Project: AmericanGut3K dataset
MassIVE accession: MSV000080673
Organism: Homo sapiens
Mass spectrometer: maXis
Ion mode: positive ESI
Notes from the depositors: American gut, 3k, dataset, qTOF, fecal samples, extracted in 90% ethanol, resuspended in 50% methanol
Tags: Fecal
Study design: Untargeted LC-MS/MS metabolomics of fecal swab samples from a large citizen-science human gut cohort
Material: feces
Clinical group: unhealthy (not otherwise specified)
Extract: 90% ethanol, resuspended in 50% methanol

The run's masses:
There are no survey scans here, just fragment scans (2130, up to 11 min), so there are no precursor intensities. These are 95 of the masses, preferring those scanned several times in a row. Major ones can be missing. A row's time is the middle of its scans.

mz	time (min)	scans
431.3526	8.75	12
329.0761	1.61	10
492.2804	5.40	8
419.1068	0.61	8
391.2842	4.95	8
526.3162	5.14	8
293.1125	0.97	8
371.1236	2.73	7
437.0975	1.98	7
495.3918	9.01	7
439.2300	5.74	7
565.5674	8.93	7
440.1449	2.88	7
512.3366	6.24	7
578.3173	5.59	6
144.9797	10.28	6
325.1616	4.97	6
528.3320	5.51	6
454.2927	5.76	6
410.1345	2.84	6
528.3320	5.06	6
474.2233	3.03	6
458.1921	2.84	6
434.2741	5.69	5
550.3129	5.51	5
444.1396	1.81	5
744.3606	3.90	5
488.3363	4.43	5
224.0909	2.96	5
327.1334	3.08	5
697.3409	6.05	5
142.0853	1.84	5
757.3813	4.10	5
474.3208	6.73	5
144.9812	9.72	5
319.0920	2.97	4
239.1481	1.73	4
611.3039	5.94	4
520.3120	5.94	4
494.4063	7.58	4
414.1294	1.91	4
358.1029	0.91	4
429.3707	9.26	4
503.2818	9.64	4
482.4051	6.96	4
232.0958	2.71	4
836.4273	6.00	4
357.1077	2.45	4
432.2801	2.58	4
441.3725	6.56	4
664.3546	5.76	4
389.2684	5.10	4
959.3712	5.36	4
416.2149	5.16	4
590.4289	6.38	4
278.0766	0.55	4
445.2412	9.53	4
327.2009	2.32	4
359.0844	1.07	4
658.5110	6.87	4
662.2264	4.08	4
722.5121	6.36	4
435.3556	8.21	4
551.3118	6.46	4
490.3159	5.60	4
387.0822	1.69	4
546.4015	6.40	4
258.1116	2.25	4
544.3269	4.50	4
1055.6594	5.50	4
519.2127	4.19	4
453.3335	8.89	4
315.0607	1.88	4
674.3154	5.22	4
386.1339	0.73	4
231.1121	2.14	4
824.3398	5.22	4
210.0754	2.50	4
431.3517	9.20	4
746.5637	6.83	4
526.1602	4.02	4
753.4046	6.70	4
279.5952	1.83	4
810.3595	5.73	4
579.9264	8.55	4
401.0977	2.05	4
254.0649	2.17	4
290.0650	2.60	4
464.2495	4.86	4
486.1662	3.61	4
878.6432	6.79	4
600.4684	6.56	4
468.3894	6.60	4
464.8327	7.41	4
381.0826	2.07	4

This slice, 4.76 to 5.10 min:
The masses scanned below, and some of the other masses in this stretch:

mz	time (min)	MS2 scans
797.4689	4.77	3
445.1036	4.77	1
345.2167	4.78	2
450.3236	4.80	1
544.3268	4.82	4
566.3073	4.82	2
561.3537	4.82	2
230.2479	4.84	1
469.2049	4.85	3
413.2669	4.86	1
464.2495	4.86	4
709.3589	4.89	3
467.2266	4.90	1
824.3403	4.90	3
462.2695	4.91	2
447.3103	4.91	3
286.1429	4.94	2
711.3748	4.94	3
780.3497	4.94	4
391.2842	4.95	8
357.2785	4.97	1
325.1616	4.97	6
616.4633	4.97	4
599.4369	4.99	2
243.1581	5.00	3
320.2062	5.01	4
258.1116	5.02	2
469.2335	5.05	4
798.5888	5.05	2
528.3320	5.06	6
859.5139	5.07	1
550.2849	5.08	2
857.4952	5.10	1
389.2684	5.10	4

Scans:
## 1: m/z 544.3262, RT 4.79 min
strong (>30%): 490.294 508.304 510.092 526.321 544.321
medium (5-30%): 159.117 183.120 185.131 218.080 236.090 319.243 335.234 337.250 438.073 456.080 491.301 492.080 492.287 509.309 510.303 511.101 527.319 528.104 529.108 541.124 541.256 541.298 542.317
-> C31H46NO7+; most likely C31H45NO7 as [M+H]+. No structure assigned. Estimated probability 0.93. Likely class: Steroids and steroid derivatives.
Annotated peaks:
- 508.304 C31H42NO5+
- 491.301 C28H43O7+
- 490.294 C31H40NO4+
- 337.250 C24H33O+
- 335.234 C24H31O+
- 319.243 C24H31+
- 236.090 C12H14NO4+
- 218.080 C12H12NO3+
- 185.131 C14H17+
- 159.117 C12H15+
Ranked candidates for C31H45NO7 [M+H]+:
- CC(CCC(=O)Nc1ccc(O)c(C(=O)O)c1)C1CCC2C3C(O)CC4CC(O)CCC4(C)C3CC(O)C12C (in silico): 0.18
- not listed: 0.82

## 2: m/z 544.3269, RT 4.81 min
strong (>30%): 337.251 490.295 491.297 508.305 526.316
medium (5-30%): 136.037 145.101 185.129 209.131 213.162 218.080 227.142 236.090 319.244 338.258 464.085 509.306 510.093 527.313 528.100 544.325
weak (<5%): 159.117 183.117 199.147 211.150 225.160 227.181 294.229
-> C31H46NO7+; most likely C31H45NO7 as [M+H]+. No structure assigned. Estimated probability 0.97. Likely class: Steroids and steroid derivatives.
Annotated peaks:
- 544.325 C31H46NO7+ (precursor)
- 526.316 C31H44NO6+
- 508.305 C31H42NO5+
- 490.295 C31H40NO4+
- 337.251 C24H33O+
- 294.229 C14H32NO5+
- 236.090 C12H14NO4+
- 227.142 C16H19O+
- 218.080 C12H12NO3+
- 209.131 C16H17+
- 199.147 C15H19+
- 183.117 C14H15+
- 159.117 C12H15+
- 145.101 C11H13+
Ranked candidates for C31H45NO7 [M+H]+:
- CC(CCC(=O)Nc1ccc(O)c(C(=O)O)c1)C1CCC2C3C(O)CC4CC(O)CCC4(C)C3CC(O)C12C (in silico): 0.18
- not listed: 0.82

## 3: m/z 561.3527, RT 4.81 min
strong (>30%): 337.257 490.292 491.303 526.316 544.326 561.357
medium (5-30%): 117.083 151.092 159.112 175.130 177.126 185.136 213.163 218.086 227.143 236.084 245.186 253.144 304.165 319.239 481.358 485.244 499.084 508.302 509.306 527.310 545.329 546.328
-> Elutes with scan 1, and together they fit one molecule, C31H45NO7, as [M+H]+ there and [M+NH4]+ here. Without that clue: Losses from the precursor: NH3 to 544.326, H2O + NH3 to 526.316.

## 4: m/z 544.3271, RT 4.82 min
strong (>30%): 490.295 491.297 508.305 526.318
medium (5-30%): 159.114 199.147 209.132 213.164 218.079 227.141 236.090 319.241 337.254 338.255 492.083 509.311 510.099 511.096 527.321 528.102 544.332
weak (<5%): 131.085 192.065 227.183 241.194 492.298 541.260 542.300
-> C31H46NO7+; most likely C31H45NO7 as [M+H]+. No structure assigned. Estimated probability 0.97. Likely class: Steroids and steroid derivatives.
Annotated peaks:
- 544.332 C31H46NO7+ (precursor)
- 526.318 C31H44NO6+
- 508.305 C31H42NO5+
- 490.295 C31H40NO4+
- 337.254 C24H33O+
- 319.241 C24H31+
- 236.090 C12H14NO4+
- 227.141 C16H19O+
- 213.164 C16H21+
- 209.132 C16H17+
- 199.147 C15H19+
Ranked candidates for C31H45NO7 [M+H]+:
- CC(CCC(=O)Nc1ccc(O)c(C(=O)O)c1)C1CCC2C3C(O)CC4CC(O)CCC4(C)C3CC(O)C12C (in silico): 0.18
- not listed: 0.82

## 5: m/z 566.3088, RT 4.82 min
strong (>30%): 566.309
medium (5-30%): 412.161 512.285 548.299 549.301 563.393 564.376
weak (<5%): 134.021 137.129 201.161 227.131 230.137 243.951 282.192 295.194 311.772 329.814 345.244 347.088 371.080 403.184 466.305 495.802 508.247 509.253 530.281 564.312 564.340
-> Elutes with scan 1, and the two masses fit one molecule, C31H45NO7, as [M+H]+ there and [M+Na]+ here. So this ion is probably C31H45NNaO7+.

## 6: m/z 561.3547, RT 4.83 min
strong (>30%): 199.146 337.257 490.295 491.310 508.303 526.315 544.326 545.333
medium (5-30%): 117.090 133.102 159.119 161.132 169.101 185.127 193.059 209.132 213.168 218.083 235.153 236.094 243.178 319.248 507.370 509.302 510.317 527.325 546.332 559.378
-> Comes out with scan 1, and the two masses fit one molecule, C31H45NO7, as [M+H]+ there and [M+NH4]+ here. So this ion is probably C31H49N2O7+.
Annotated peaks:
- 545.333 C31H47NO7+•
- 544.326 C31H46NO7+
- 527.325 C31H45NO6+•
- 526.315 C31H44NO6+
- 509.302 C30H41N2O5+
- 508.303 C31H42NO5+
- 491.310 C27H43N2O6+
- 490.295 C31H40NO4+
- 337.257 C17H37O6+
- 319.248 C17H35O5+
- 236.094 C15H12N2O+•
- 235.153 C11H23O5+
- 218.083 C15H10N2+•
- 209.132 C16H17+
- 193.059 C9H9N2O3+
- 185.127 C9H17N2O2+
- 169.101 C13H13+
- 161.132 C12H17+
- 133.102 C10H13+

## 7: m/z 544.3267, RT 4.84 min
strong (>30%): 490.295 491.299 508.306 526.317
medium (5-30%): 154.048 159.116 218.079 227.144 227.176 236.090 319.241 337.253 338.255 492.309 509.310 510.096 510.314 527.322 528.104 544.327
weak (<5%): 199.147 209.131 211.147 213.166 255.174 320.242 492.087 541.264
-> The ion is C31H46NO7+. Estimated probability 0.99. Likely class: Steroids and steroid derivatives.
Annotated peaks:
- 544.327 C31H46NO7+ (precursor)
- 526.317 C31H44NO6+
- 508.306 C31H42NO5+
- 490.295 C31H40NO4+
- 338.255 C16H36NO6+
- 337.253 C24H33O+
- 319.241 C24H31+
- 255.174 C18H23O+
- 236.090 C12H14NO4+
- 227.144 C16H19O+
- 211.147 C16H19+
- 209.131 C16H17+
- 199.147 C15H19+
- 159.116 C12H15+

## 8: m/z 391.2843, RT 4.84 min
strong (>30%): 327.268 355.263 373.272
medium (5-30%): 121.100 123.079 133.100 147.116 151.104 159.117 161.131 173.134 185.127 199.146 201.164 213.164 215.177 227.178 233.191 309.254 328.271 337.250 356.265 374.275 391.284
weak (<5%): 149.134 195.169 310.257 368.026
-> Tentatively 12-Ketolithocholic acid, CC(CCC(=O)O)C1CCC2C3CCC4CC(O)CCC4(C)C3CC(=O)C12C or a related isomer (C24H38O4, [M+H]+). Estimated probability 0.52.
Annotated peaks:
- 391.284 C24H39O4+ (precursor)
- 373.272 C24H37O3+
- 355.263 C24H35O2+
- 337.250 C24H33O+
- 327.268 C23H35O+
- 233.191 C16H25O+
- 227.178 C17H23+
- 213.164 C16H21+
- 201.164 C15H21+
- 159.117 C12H15+
- 147.116 C11H15+
- 133.100 C10H13+
- 121.100 C9H13+
Ranked candidates for C24H38O4 [M+H]+:
- 12-Ketolithocholic acid, CC(CCC(=O)O)C1CCC2C3CCC4CC(O)CCC4(C)C3CC(=O)C12C: 0.12
- 3beta-Hydroxy-11-oxo-5beta-cholan-24-oic Acid, CC(CCC(=O)O)C1CCC2C3CCC4CC(O)CCC4(C)C3C(=O)CC12C: 0.08
- CC(CCC(=O)O)C1CCC2C3CCC4CCCCC4(C)C3C(=O)C(O)C12C: 0.04
- 3a,7k-chenodeoxy-cholic-acid, CC(CCC(=O)O)C1CCC2C3C(=O)CC4CC(O)CCC4(C)C3CCC12C: 0.04
- not listed: 0.72

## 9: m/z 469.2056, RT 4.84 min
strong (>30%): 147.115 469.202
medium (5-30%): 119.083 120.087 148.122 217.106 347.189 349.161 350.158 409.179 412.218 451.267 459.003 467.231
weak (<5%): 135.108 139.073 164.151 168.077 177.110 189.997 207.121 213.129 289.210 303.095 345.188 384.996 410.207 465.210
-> Best ion formula, uncertain: C21H34NaO10+. This scan alone may not settle the call. Estimated probability 0.82.
Annotated peaks:
- 469.202 C21H34NaO10+ (precursor)
- 349.161 C17H26NaO6+
- 217.106 C10H17O5+
- 168.077 C9H12O3+•
- 139.073 C6H12NaO2+

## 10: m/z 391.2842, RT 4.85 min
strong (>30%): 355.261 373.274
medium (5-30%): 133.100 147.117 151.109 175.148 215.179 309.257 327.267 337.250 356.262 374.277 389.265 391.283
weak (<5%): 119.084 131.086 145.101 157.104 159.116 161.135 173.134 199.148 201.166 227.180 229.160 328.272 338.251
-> The ion is C24H39O4+. Estimated probability 1.00. Likely class: Steroids and steroid derivatives.
Annotated peaks:
- 391.283 C24H39O4+ (precursor)
- 373.274 C24H37O3+
- 355.261 C24H35O2+
- 337.250 C24H33O+
- 327.267 C23H35O+
- 309.257 C23H33+
- 229.160 C16H21O+
- 227.180 C17H23+
- 215.179 C16H23+
- 199.148 C15H19+
- 175.148 C13H19+
- 147.117 C11H15+
- 133.100 C10H13+
- 119.084 C9H11+

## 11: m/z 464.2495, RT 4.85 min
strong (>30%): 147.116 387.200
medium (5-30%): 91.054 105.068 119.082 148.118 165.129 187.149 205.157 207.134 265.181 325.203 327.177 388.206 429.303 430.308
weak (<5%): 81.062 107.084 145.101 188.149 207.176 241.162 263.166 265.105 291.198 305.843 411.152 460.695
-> Best ion formula, uncertain: C21H38NO10+. This scan alone may not settle the call. Estimated probability 0.81.
Annotated peaks:
- 387.200 C19H31O8+
- 327.177 C17H27O6+
- 205.157 C14H21O+
- 147.116 C11H15+
- 145.101 C11H13+
- 91.054 C7H7+

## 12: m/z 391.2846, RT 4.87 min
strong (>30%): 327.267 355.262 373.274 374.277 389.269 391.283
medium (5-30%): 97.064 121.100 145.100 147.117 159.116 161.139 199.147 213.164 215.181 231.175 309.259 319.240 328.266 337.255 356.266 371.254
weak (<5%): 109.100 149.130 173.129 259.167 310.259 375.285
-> The ion is C24H39O4+. Estimated probability 1.00. Likely class: Steroids and steroid derivatives.
Annotated peaks:
- 391.283 C24H39O4+ (precursor)
- 373.274 C24H37O3+
- 355.262 C24H35O2+
- 327.267 C23H35O+
- 319.240 C24H31+
- 231.175 C16H23O+
- 213.164 C16H21+
- 199.147 C15H19+
- 159.116 C12H15+
- 147.117 C11H15+
- 145.100 C11H13+
- 97.064 C6H9O+

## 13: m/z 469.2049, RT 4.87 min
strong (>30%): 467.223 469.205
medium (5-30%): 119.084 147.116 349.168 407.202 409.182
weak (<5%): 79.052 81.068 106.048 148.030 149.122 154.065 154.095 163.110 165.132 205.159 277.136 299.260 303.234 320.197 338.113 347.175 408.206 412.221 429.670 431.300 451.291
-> Best ion formula, uncertain: C21H34NaO10+. This scan alone may not settle the call.

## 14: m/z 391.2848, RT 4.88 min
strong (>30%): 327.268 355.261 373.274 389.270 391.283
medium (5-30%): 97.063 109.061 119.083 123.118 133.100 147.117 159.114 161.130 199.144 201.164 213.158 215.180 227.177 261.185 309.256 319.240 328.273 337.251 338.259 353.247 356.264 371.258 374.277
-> The ion is C24H39O4+. Estimated probability 1.00. Likely class: Steroids and steroid derivatives.
Annotated peaks:
- 391.283 C24H39O4+ (precursor)
- 373.274 C24H37O3+
- 355.261 C24H35O2+
- 338.259 C24H34O+•
- 337.251 C24H33O+
- 327.268 C23H35O+
- 319.240 C24H31+
- 309.256 C23H33+
- 261.185 C17H25O2+
- 215.180 C16H23+
- 201.164 C15H21+
- 147.117 C11H15+
- 133.100 C10H13+

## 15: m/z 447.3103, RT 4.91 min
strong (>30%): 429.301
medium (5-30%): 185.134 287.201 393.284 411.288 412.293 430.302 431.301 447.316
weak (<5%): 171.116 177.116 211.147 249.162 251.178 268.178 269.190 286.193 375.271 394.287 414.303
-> The ion is C27H43O5+. Estimated probability 0.99. Likely class: Steroids and steroid derivatives.
Annotated peaks:
- 429.301 C27H41O4+
- 411.288 C27H39O3+
- 287.201 C19H27O2+
- 269.190 C19H25O+
- 211.147 C16H19+

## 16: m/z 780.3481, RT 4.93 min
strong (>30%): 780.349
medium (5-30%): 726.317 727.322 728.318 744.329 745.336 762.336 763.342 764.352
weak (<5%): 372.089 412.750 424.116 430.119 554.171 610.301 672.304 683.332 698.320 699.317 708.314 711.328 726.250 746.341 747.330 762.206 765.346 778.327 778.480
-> Losses from the precursor: H2O to 762.336, 2 H2O to 744.329, 3 H2O to 726.317.

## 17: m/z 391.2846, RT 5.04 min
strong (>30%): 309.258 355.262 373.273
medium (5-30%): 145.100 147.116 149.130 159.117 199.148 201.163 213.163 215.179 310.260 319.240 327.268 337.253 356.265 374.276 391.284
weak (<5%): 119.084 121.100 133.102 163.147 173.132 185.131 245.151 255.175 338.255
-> 12-Ketolithocholic acid, C24H38O4, [M+H]+, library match (level 2). SMILES CC(CCC(=O)O)C1CCC2C3CCC4CC(O)CCC4(C)C3CC(=O)C12C Regioisomers cannot be ruled out by MS2.
Annotated peaks:
- 391.284 C24H39O4+ (precursor)
- 373.273 C24H37O3+
- 355.262 C24H35O2+
- 337.253 C24H33O+
- 327.268 C23H35O+
- 319.240 C24H31+
- 309.258 C23H33+
- 215.179 C16H23+
- 213.163 C16H21+
- 201.163 C15H21+
- 199.148 C15H19+
- 163.147 C12H19+
- 145.100 C11H13+

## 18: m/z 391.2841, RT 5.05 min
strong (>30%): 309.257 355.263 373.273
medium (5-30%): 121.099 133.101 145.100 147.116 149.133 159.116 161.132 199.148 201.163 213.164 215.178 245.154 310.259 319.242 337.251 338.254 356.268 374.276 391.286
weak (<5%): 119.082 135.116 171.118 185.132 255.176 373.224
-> Putatively 12-Ketolithocholic acid (C24H38O4, [M+H]+): CC(CCC(=O)O)C1CCC2C3CCC4CC(O)CCC4(C)C3CC(=O)C12C Regioisomers cannot be ruled out by MS2. Belongs to Steroids and steroid derivatives.
Annotated peaks:
- 391.286 C24H39O4+ (precursor)
- 373.273 C24H37O3+
- 355.263 C24H35O2+
- 337.251 C24H33O+
- 319.242 C24H31+
- 309.257 C23H33+
- 245.154 C16H21O2+
- 215.178 C16H23+
- 213.164 C16H21+
- 201.163 C15H21+
- 199.148 C15H19+
- 185.132 C14H17+
- 161.132 C12H17+
- 159.116 C12H15+
- 149.133 C11H17+
- 147.116 C11H15+
- 145.100 C11H13+
- 135.116 C10H15+
- 133.101 C10H13+

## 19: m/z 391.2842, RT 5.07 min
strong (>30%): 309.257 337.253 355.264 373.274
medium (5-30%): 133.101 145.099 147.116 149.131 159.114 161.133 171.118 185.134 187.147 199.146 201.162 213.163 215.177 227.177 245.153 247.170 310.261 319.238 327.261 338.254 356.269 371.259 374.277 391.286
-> Formula C24H38O4, ion [M+H]+. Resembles 12-Ketolithocholic acid (C12CCC3CC(O)CCC3(C)C1CC(=O)C1(C)C(C(C)CCC(=O)O)CCC21) but not peak for peak; possibly an isomer. (Lipids and lipid-like molecules > Steroids and steroid derivatives).
Annotated peaks:
- 391.286 C24H39O4+ (precursor)
- 373.274 C24H37O3+
- 355.264 C24H35O2+
- 337.253 C24H33O+
- 309.257 C23H33+
- 245.153 C16H21O2+
- 213.163 C16H21+
- 187.147 C14H19+
- 161.133 C12H17+
- 147.116 C11H15+
- 133.101 C10H13+

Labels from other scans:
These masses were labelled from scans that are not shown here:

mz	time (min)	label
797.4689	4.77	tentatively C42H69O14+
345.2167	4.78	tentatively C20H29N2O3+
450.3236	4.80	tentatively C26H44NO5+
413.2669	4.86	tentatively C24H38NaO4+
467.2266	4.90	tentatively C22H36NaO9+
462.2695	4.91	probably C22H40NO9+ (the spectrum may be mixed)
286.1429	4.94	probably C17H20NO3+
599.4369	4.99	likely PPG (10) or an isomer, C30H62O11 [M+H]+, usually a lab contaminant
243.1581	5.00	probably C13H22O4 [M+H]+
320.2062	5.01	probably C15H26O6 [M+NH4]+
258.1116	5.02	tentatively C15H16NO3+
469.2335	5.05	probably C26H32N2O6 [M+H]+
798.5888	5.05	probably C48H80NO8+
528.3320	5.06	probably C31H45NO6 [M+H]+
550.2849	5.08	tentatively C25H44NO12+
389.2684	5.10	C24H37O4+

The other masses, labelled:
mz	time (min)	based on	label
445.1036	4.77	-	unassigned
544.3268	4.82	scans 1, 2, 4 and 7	probably C31H45NO7 [M+H]+
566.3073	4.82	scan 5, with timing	probably [M+Na]+ of the molecule that gives 544.3268 (C31H45NO7)
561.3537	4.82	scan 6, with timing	probably [M+NH4]+ of the molecule that gives 544.3268 (C31H45NO7)
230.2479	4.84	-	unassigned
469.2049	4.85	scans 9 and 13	tentatively C21H34NaO10+
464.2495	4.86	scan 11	tentatively C21H38NO10+
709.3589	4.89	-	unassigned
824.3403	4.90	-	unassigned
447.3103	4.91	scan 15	C27H43O5+
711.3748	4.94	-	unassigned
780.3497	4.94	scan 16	unassigned
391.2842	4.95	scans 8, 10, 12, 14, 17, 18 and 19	putatively 12-Ketolithocholic acid, C24H38O4 [M+H]+
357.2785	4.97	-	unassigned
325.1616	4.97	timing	probably [M+Na]+ of the molecule that gives 320.2062 (C15H26O6)
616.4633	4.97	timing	probably [M+NH4]+ of the molecule that gives 599.4369 (likely PPG (10) or an isomer), usually a lab contaminant
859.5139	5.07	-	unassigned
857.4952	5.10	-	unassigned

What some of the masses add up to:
- At 4.82 min, 3 masses probably come from one molecule, C31H45NO7: 544.3268 [M+H]+, 566.3073 [M+Na]+ and 561.3537 [M+NH4]+.
- At 4.99 min, 2 masses probably come from one molecule, likely PPG (10) or an isomer (C30H62O11), usually a lab contaminant: 599.4369 [M+H]+ and 616.4633 [M+NH4]+.
- At 5.01 min, 2 masses probably come from one molecule, C15H26O6: 320.2062 [M+NH4]+ and 325.1616 [M+Na]+.